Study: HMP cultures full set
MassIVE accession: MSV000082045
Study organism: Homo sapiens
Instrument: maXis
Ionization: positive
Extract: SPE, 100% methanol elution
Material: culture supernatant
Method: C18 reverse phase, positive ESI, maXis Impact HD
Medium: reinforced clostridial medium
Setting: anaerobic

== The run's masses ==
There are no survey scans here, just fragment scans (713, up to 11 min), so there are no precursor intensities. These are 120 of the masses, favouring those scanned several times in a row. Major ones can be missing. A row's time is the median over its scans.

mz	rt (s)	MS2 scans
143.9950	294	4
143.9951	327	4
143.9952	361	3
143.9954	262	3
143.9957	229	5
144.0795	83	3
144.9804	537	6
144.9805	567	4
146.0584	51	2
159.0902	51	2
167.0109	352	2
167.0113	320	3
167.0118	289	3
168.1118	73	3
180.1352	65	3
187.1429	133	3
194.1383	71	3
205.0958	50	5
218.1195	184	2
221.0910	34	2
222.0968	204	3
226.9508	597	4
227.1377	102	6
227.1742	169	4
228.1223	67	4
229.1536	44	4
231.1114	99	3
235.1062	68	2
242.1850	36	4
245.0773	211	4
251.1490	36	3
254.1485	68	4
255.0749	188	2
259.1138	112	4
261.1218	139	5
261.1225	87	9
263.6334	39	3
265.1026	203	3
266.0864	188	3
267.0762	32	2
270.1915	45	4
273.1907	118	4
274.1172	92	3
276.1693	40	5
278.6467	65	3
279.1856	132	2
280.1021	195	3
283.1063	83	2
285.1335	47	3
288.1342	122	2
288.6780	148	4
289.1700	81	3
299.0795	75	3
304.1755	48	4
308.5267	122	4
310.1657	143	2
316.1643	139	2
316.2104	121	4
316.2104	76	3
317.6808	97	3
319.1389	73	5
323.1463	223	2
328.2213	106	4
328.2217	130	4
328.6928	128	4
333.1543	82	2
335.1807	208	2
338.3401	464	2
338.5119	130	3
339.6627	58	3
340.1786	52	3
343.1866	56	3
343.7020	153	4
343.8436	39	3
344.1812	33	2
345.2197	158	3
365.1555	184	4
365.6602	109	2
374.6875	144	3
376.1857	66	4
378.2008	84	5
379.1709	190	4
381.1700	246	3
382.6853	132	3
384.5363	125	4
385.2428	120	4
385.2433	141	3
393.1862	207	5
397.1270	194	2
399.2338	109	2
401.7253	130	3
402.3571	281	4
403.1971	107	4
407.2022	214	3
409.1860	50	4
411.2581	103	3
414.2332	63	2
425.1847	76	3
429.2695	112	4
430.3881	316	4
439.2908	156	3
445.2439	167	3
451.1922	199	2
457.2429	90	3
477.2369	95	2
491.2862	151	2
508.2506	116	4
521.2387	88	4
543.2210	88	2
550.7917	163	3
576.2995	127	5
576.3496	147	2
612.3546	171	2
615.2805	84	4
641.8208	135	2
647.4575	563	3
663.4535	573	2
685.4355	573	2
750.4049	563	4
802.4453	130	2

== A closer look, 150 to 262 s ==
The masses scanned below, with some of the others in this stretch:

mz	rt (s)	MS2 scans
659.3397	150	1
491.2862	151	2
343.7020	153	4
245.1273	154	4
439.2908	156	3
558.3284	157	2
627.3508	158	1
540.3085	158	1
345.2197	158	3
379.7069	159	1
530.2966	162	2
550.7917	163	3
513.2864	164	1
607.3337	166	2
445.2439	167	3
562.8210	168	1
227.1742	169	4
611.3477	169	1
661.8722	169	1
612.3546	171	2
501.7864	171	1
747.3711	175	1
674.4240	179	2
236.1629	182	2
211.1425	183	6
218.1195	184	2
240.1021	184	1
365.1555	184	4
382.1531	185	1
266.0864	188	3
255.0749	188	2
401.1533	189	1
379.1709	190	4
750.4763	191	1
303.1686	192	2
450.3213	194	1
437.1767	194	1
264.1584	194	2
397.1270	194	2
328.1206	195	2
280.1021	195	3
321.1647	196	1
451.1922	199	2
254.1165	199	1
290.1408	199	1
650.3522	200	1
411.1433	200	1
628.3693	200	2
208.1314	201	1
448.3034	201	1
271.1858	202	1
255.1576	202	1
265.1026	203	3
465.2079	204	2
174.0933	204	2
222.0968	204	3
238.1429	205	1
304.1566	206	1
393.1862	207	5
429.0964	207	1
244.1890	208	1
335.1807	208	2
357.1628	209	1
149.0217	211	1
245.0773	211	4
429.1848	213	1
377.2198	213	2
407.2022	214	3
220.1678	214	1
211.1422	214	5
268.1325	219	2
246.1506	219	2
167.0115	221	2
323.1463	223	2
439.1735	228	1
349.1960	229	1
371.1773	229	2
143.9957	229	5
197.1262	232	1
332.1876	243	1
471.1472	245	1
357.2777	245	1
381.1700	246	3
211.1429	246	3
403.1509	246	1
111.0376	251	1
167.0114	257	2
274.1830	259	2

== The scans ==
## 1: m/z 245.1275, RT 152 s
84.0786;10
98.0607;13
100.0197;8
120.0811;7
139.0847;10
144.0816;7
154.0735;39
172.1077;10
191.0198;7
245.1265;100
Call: [M+H]+ of C14H16N2O2; a weak lead is cyclo(L-Phe-D-Pro), O=C1NC(Cc2ccccc2)C(=O)N2CCCC12 or something close to it.

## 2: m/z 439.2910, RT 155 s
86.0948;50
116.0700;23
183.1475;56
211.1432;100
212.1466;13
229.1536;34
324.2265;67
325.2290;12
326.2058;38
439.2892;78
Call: Ion C22H39N4O5+, likely [M+H]+ of C22H38N4O5; structure open.
Candidates for C22H38N4O5 [M+H]+, with the chance of each:
CC(C)CC(N)C(=O)N1CCCC1C(=O)NC(CC(C)C)C(=O)N1CCCC1C(=O)O (in silico): 0.07
CCC(C)C(N)C(=O)N1CCCC1C(=O)NC(CC(C)C)C(=O)N1CCCC1C(=O)O (in silico): 0.04
CCC(C)C(NC(=O)C1CCCN1C(=O)C(N)CC(C)C)C(=O)N1CCCC1C(=O)O (in silico): 0.03
not listed: 0.86
Peak assignments:
116.0700 C5H10NO2+
183.1475 C10H19N2O+
211.1432 C11H19N2O2+
229.1536 C11H21N2O3+
324.2265 C17H30N3O3+ (loss of C5H9NO2)
326.2058 C16H28N3O4+ (loss of C6H11NO)
439.2892 C22H39N4O5+ precursor

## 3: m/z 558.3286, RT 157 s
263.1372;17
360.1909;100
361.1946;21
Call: [M+H]+ of C29H43N5O6; probably CC(C)C(N)C(=O)NC(C(=O)N1CCCC1C(=O)N1CCCC1C(=O)NC(Cc1ccccc1)C(=O)O)C(C)C or a near isomer.
Peak assignments:
263.1372 C14H19N2O3+
360.1909 C19H26N3O4+ (loss of C10H18N2O2)

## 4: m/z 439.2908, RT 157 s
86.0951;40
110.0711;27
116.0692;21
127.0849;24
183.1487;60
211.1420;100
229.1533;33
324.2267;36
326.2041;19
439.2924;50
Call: Ion C22H39N4O5+, likely [M+H]+ of C22H38N4O5; structure open.
Peak assignments:
86.0951 C5H12N+
110.0711 C5H8N3+
183.1487 C10H19N2O+
211.1420 C11H19N2O2+
229.1533 C11H21N2O3+
324.2267 C17H30N3O3+ (loss of C5H9NO2)
326.2041 C16H28N3O4+ (loss of C6H11NO)
439.2924 C22H39N4O5+ precursor

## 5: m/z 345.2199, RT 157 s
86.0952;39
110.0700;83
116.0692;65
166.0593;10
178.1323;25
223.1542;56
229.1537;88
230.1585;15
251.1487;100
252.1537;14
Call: Likely magnesium adduct ion: MgC13H34N2O5Na+.

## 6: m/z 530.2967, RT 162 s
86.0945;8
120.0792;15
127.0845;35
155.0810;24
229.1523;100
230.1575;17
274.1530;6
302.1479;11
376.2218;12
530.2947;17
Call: Ion C27H40N5O6+, likely [M+H]+ of C27H39N5O6; structure open.
Candidates for C27H39N5O6 [M+H]+, with the chance of each:
CCC(C)C(NC(=O)C1CCCN1C(=O)C(Cc1ccccc1)NC(=O)C1CCCN1C(=O)CN)C(=O)O: 0.49
CC(C)CC(NC(=O)C1CCCN1C(=O)C(Cc1ccccc1)NC(=O)C1CCCN1C(=O)CN)C(=O)O: 0.21
not listed: 0.30
Peak assignments:
120.0792 C8H10N+
155.0810 C7H11N2O2+
274.1530 C15H20N3O2+
302.1479 C16H20N3O3+
376.2218 C20H30N3O4+ (loss of C7H10N2O2)
530.2947 C27H40N5O6+ precursor

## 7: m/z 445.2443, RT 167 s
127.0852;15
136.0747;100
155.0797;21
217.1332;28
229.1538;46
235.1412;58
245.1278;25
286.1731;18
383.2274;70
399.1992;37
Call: Losses from the precursor: C2H6O to 399.1992. Candidate ion formulas, none certain: C23H33N4O5+, score 0.09. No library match.

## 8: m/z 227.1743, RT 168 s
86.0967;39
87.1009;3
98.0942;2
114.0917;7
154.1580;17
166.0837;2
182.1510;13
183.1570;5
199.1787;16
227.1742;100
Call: Ion C12H23N2O2+, likely [M+H]+ of C12H22N2O2; structure open. Class: Carboxylic acids and derivatives.
Candidates for C12H22N2O2 [M+H]+, with the chance of each:
Cyclo(L-leucyl-leucyl), CC(C)CC1NC(=O)C(CC(C)C)NC1=O: 0.51
Cyclo-(Leu-Ile), CCC(C)C1N=C(O)C(CC(C)C)N=C1O: 0.04
not listed: 0.45
Peak assignments:
86.0967 C5H12N+ (loss of C7H11NO2)
114.0917 C6H12NO+ (loss of C6H11NO)
154.1580 C10H20N+ (loss of C2H3NO2)
199.1787 C11H23N2O+ (loss of CO)
227.1742 C12H23N2O2+ precursor

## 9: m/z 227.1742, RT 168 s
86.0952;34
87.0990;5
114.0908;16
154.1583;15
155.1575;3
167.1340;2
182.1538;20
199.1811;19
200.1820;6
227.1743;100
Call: Ion C12H23N2O2+, likely [M+H]+ of C12H22N2O2; structure open.
Candidates for C12H22N2O2 [M+H]+, with the chance of each:
Cyclo(L-leucyl-leucyl), CC(C)CC1NC(=O)C(CC(C)C)NC1=O: 0.51
Cyclo-(Leu-Ile), CCC(C)C1N=C(O)C(CC(C)C)N=C1O: 0.04
not listed: 0.45
Peak assignments:
86.0952 C5H12N+ (loss of C7H11NO2)
114.0908 C6H12NO+ (loss of C6H11NO)
154.1583 C10H20N+ (loss of C2H3NO2)
182.1538 C11H20NO+ (loss of CH3NO)
199.1811 C11H23N2O+ (loss of CO)
227.1743 C12H23N2O2+ precursor

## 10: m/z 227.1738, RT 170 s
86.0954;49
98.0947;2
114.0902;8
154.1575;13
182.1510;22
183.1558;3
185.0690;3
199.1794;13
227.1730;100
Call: Ion C12H23N2O2+, likely [M+H]+ of C12H22N2O2; structure open. A better scan would help confirm this.
Candidates for C12H22N2O2 [M+H]+, with the chance of each:
Cyclo(L-leucyl-leucyl), CC(C)CC1NC(=O)C(CC(C)C)NC1=O: 0.24
Cyclo-(Leu-Ile), CCC(C)C1N=C(O)C(CC(C)C)N=C1O: 0.06
cyclo(L-isoleucyl-isoleucyl), CCC(C)C1NC(=O)C(C(C)CC)NC1=O: 0.05
3,3,6,6-tetraethylpiperazine-2,5-dione, CCC1(CC)NC(=O)C(CC)(CC)NC1=O: 0.04
not listed: 0.61
Peak assignments:
86.0954 C5H12N+ (loss of C7H11NO2)
114.0902 C6H12NO+ (loss of C6H11NO)
154.1575 C10H20N+ (loss of C2H3NO2)
199.1794 C11H23N2O+ (loss of CO)
227.1730 C12H23N2O2+ precursor

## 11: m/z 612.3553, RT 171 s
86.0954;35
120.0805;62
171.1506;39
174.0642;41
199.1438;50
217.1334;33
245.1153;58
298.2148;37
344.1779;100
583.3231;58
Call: Fragments with one fitting formula: 120.0805 C8H10N+, 86.0954 C5H12N+. Possible markers: 120.0805 (phenylalanine immonium), 86.0954 (leucine or isoleucine immonium). No confident formula. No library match.

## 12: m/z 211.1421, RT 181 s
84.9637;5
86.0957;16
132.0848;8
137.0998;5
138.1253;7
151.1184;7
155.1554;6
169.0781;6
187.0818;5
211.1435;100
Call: Fragments with one fitting formula: 86.0957 C5H12N+. Possible markers: 86.0957 (leucine or isoleucine immonium). No confident formula. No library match.

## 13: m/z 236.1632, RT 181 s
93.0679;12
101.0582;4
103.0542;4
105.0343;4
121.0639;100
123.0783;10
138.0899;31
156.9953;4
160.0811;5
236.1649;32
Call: Candidate ion formulas, none certain: C14H22NO2+, score 0.29. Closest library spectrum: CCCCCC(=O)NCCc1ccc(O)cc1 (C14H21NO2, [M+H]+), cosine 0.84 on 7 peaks; too weak to name it.

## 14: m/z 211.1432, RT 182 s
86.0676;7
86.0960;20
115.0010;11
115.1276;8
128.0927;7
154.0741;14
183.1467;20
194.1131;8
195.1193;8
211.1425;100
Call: [M+H]+ of C11H18N2O2; a weak lead is Cyclo(proline-leucine), CC(C)CC1NC(=O)C2CCCN2C1=O or something close to it.

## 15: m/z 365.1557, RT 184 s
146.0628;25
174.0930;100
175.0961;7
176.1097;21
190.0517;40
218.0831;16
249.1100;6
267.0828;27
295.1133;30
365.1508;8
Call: Candidate ion formulas, none certain: C15H29N2O4S2+, score 0.10. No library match.

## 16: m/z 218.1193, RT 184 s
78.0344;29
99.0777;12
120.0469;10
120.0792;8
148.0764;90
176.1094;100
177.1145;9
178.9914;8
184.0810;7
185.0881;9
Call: Losses from the precursor: C2H2O to 176.1094. Fragments with one fitting formula: 78.0344 C5H4N+. No confident formula. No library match.

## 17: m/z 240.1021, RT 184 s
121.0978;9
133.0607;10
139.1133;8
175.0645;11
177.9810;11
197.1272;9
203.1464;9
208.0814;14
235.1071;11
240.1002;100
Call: Tentative composition C15H14NO2+. Another ion of the same compound would help confirm this.

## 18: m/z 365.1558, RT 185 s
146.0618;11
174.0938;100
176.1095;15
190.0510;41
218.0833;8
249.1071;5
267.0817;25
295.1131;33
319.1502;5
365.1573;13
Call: Candidate ion formulas, none certain: C15H29N2O4S2+, score 0.10. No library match.

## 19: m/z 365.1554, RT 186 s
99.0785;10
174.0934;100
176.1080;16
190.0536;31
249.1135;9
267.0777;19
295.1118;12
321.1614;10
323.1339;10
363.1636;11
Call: No confident formula. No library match.

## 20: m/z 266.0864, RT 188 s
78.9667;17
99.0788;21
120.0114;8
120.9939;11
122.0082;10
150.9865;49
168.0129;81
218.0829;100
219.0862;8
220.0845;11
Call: Losses from the precursor: CH4S to 218.0829. No confident formula. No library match.

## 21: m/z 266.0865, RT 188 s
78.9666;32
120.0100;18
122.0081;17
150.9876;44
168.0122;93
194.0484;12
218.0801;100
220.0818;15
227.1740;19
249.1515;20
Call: Losses from the precursor: CH2O2 to 220.0818. No confident formula. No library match.

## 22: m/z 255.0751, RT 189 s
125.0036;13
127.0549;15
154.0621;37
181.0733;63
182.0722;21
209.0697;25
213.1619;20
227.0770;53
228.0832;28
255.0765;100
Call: Ion C14H11N2O3+, likely [M+H]+ of C14H10N2O3; structure open.

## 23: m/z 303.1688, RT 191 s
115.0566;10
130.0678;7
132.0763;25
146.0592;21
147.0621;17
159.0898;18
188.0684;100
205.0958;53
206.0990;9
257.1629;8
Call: The ion is C17H23N2O3+. A better scan would help confirm this. Some main peaks are unassigned, so the spectrum may be mixed.

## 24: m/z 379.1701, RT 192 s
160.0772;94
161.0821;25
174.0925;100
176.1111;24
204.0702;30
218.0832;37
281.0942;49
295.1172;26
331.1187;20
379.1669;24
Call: No confident formula. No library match.

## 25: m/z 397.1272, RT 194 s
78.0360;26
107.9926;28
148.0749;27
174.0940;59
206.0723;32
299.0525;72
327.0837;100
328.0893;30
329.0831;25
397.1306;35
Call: Candidate ion formulas, none certain: C14H25N2O9S+, score 0.35. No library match.

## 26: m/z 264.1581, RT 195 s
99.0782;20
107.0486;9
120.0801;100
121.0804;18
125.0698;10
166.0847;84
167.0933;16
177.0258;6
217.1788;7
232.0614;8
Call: Ion C15H22NO3+, likely [M+H]+ of C15H21NO3; structure open. A better scan would help confirm this.
Candidates for C15H21NO3 [M+H]+, with the chance of each:
Phe-C6:0, CCCCCC(=O)NC(Cc1ccccc1)C(=O)O: 0.19
2-(4-methylpentanoylamino)-3-phenylpropanoic acid, CC(C)CCC(=O)NC(Cc1ccccc1)C(=O)O: 0.12
not listed: 0.69
Peak assignments:
107.0486 C7H7O+ (loss of C8H15NO2)
120.0801 C8H10N+ (loss of C7H12O3)
166.0847 C9H12NO2+ (loss of C6H10O)
167.0933 C9H13NO2+•

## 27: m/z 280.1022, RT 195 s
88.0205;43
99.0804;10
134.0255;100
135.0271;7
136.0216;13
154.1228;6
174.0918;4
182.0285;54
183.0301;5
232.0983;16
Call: Losses from the precursor: CH4S to 232.0983. Candidate ion formulas, none certain: C11H22NO3S2+, score 0.76. Top candidate: [M+H]+ of C11H21NO3S2. If C11H22NO3S2+: fragments: 232.0983 C10H18NO3S+, 182.0285 C5H12NO2S2+, 154.1228 C9H16NO+, 136.0216 C7H6NS+, 134.0255 C4H8NO2S+, 99.0804 C6H11O+, 88.0205 C3H6NS+. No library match.

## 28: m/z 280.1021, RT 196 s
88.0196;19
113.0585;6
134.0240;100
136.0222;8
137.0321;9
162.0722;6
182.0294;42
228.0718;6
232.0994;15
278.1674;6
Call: Losses from the precursor: CH4S to 232.0994. No confident formula. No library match.

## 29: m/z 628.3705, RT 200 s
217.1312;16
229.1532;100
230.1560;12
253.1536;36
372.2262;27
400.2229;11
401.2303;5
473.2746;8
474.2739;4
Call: Tentative composition C33H50N5O7+.
Peak assignments:
229.1532 C11H21N2O3+
253.1536 C13H21N2O3+
372.2262 C21H30N3O3+
400.2229 C22H30N3O4+
401.2303 C24H33O5+
473.2746 C25H37N4O5+ (loss of C8H13NO2)

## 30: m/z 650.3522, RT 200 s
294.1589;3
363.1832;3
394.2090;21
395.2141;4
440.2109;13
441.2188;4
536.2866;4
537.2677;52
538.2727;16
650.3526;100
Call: Candidate ion formulas, none certain: C34H52NO11+, score 0.47. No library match.

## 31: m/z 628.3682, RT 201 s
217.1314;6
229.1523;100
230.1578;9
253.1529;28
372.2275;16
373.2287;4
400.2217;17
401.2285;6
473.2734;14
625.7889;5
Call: Tentative composition C33H50N5O7+.
Peak assignments:
253.1529 C13H21N2O3+
372.2275 C21H30N3O3+
400.2217 C22H30N3O4+
473.2734 C25H37N4O5+ (loss of C8H13NO2)

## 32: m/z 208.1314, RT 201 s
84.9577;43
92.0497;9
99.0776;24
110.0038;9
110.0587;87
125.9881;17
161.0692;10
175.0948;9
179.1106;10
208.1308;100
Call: No confident formula. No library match.

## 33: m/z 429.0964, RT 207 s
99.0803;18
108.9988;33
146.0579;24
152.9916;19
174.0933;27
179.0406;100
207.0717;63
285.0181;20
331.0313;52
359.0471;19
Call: Candidate ion formulas, none certain: C17H21N2O9S+, score 0.29. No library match.

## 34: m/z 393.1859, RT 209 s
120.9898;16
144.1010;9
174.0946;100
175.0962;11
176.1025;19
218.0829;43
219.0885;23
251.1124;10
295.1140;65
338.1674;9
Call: No confident formula. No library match.

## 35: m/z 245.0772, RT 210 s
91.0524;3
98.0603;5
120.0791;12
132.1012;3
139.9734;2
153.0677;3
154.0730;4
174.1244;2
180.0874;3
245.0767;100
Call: No confident formula. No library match.

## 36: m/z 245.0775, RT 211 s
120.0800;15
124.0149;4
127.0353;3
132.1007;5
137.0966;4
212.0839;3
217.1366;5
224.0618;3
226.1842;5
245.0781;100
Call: Fragments with one fitting formula: 137.0966 C9H13O+. No confident formula. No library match.

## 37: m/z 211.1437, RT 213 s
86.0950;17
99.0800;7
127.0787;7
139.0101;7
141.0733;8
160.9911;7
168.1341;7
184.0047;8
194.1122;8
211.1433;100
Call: Ion C11H19N2O2+, likely [M+H]+ of C11H18N2O2; structure open.

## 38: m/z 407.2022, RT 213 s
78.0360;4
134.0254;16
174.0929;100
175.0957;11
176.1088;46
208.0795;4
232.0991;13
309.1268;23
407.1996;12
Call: Candidate ion formulas, none certain: C21H31N2O4S+, score 0.10. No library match.

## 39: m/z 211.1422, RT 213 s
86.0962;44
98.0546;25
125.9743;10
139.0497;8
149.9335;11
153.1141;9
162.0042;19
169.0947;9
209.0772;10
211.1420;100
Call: The ion is C11H19N2O2+. A better scan would help confirm this.

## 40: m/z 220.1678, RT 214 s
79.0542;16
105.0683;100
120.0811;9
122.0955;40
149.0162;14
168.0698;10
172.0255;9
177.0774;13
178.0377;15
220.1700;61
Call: Fragments with one fitting formula: 79.0542 C6H7+. No confident formula. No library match.

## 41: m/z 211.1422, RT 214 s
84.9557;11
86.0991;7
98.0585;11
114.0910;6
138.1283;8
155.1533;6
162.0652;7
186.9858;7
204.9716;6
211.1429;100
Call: The ion is C11H19N2O2+. A better scan would help confirm this.

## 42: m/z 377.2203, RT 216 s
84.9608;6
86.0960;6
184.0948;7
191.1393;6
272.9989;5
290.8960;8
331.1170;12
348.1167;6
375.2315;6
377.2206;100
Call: Tentative composition C22H30N2NaO2+. Another ion of the same compound would help confirm this.

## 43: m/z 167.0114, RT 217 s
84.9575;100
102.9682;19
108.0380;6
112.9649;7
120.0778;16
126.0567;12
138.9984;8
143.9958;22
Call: Likely calcium adduct ion: CaC5H7N2O2+.

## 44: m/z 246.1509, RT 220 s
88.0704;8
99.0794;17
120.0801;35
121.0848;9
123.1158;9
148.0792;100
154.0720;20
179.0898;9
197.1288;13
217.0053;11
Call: Candidate ion formulas, none certain: C12H24NO2S+, score 0.26. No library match.

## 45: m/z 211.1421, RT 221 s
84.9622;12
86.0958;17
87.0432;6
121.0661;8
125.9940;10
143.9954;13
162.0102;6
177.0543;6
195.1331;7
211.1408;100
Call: Fragments with one fitting formula: 87.0432 C4H7O2+, 86.0958 C5H12N+. Possible markers: 86.0958 (leucine or isoleucine immonium). No confident formula. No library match.

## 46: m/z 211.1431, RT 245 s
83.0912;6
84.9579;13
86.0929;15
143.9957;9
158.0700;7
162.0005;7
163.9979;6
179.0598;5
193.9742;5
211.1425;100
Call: The ion is C11H19N2O2+. A better scan would help confirm this.

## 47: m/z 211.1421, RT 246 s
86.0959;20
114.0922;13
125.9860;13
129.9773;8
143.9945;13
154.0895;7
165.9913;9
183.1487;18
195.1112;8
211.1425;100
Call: Fragments with one fitting formula: 114.0922 C6H12NO+, 86.0959 C5H12N+. Possible markers: 86.0959 (leucine or isoleucine immonium). No confident formula. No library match.

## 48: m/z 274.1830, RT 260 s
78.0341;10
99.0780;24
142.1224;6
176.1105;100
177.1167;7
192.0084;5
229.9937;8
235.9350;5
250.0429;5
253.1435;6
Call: Candidate ion formulas, none certain: C14H28NO2S+, score 0.13. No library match.

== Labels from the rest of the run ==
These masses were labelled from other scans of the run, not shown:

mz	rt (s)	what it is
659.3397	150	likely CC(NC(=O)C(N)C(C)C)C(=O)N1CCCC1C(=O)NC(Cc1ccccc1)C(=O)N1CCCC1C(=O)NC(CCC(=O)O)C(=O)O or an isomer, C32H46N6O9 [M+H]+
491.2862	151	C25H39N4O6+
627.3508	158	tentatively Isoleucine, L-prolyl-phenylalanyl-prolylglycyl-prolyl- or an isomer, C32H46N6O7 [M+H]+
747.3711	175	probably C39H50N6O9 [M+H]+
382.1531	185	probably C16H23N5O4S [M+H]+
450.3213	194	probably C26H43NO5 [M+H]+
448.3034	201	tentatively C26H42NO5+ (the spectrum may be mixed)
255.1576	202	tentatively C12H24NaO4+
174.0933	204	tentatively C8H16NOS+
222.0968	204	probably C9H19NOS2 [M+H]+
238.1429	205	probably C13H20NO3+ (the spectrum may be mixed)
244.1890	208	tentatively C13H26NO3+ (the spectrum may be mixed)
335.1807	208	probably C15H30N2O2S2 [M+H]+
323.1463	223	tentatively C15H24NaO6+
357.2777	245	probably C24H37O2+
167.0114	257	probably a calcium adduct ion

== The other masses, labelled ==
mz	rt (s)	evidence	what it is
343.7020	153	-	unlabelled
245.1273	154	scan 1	tentatively cyclo(L-Phe-D-Pro) or an isomer, C14H16N2O2 [M+H]+
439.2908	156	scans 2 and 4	probably C22H38N4O5 [M+H]+
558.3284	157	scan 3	likely CC(C)C(N)C(=O)NC(C(=O)N1CCCC1C(=O)N1CCCC1C(=O)NC(Cc1ccccc1)C(=O)O)C(C)C or an isomer, C29H43N5O6 [M+H]+
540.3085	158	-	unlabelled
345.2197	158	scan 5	probably a magnesium adduct ion
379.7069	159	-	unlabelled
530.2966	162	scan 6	probably C27H39N5O6 [M+H]+
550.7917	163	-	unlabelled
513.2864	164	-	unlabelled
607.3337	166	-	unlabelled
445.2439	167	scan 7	unlabelled
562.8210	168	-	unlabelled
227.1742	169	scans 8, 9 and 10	probably C12H22N2O2 [M+H]+
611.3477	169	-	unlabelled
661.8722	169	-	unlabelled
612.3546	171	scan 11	unlabelled
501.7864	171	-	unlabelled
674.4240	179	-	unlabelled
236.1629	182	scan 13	unlabelled
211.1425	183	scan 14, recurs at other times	tentatively Cyclo(proline-leucine) or an isomer, C11H18N2O2 [M+H]+ (perhaps background, or a peak's tail)
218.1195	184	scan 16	unlabelled
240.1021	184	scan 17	tentatively C15H14NO2+
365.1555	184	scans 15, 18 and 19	unlabelled
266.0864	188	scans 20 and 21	unlabelled
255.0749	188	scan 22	probably C14H10N2O3 [M+H]+
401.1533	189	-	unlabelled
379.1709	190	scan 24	unlabelled
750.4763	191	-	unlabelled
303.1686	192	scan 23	probably C17H23N2O3+ (the spectrum may be mixed)
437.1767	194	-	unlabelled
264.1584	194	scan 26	probably C15H21NO3 [M+H]+
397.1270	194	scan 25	unlabelled
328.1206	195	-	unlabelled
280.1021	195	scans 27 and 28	unlabelled
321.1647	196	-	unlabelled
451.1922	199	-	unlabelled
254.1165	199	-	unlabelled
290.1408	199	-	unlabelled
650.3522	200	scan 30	unlabelled
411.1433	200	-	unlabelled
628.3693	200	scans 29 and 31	tentatively C33H50N5O7+
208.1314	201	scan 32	unlabelled
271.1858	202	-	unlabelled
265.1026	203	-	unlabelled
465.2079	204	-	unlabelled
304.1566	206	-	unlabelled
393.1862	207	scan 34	unlabelled
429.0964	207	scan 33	unlabelled
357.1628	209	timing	probably [M+Na]+ of the molecule that gives 335.1807 (C15H30N2O2S2)
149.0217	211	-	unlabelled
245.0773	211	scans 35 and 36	unlabelled
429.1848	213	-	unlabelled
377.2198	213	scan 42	tentatively C22H30N2NaO2+
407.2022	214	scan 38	unlabelled
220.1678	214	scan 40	unlabelled
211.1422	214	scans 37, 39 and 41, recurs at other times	probably C11H18N2O2 [M+H]+ (perhaps background, or a peak's tail)
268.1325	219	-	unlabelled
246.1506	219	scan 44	unlabelled
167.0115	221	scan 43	probably a calcium adduct ion
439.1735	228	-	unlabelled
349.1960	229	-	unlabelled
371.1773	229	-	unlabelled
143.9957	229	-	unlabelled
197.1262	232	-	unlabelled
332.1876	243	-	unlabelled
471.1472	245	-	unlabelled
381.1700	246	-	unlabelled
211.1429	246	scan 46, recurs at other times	probably C11H19N2O2+ (perhaps background, or a peak's tail)
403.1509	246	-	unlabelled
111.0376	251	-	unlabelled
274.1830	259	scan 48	unlabelled

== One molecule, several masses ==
- At 208 s, 2 masses probably come from one molecule, C15H30N2O2S2: 335.1807 [M+H]+ and 357.1628 [M+Na]+.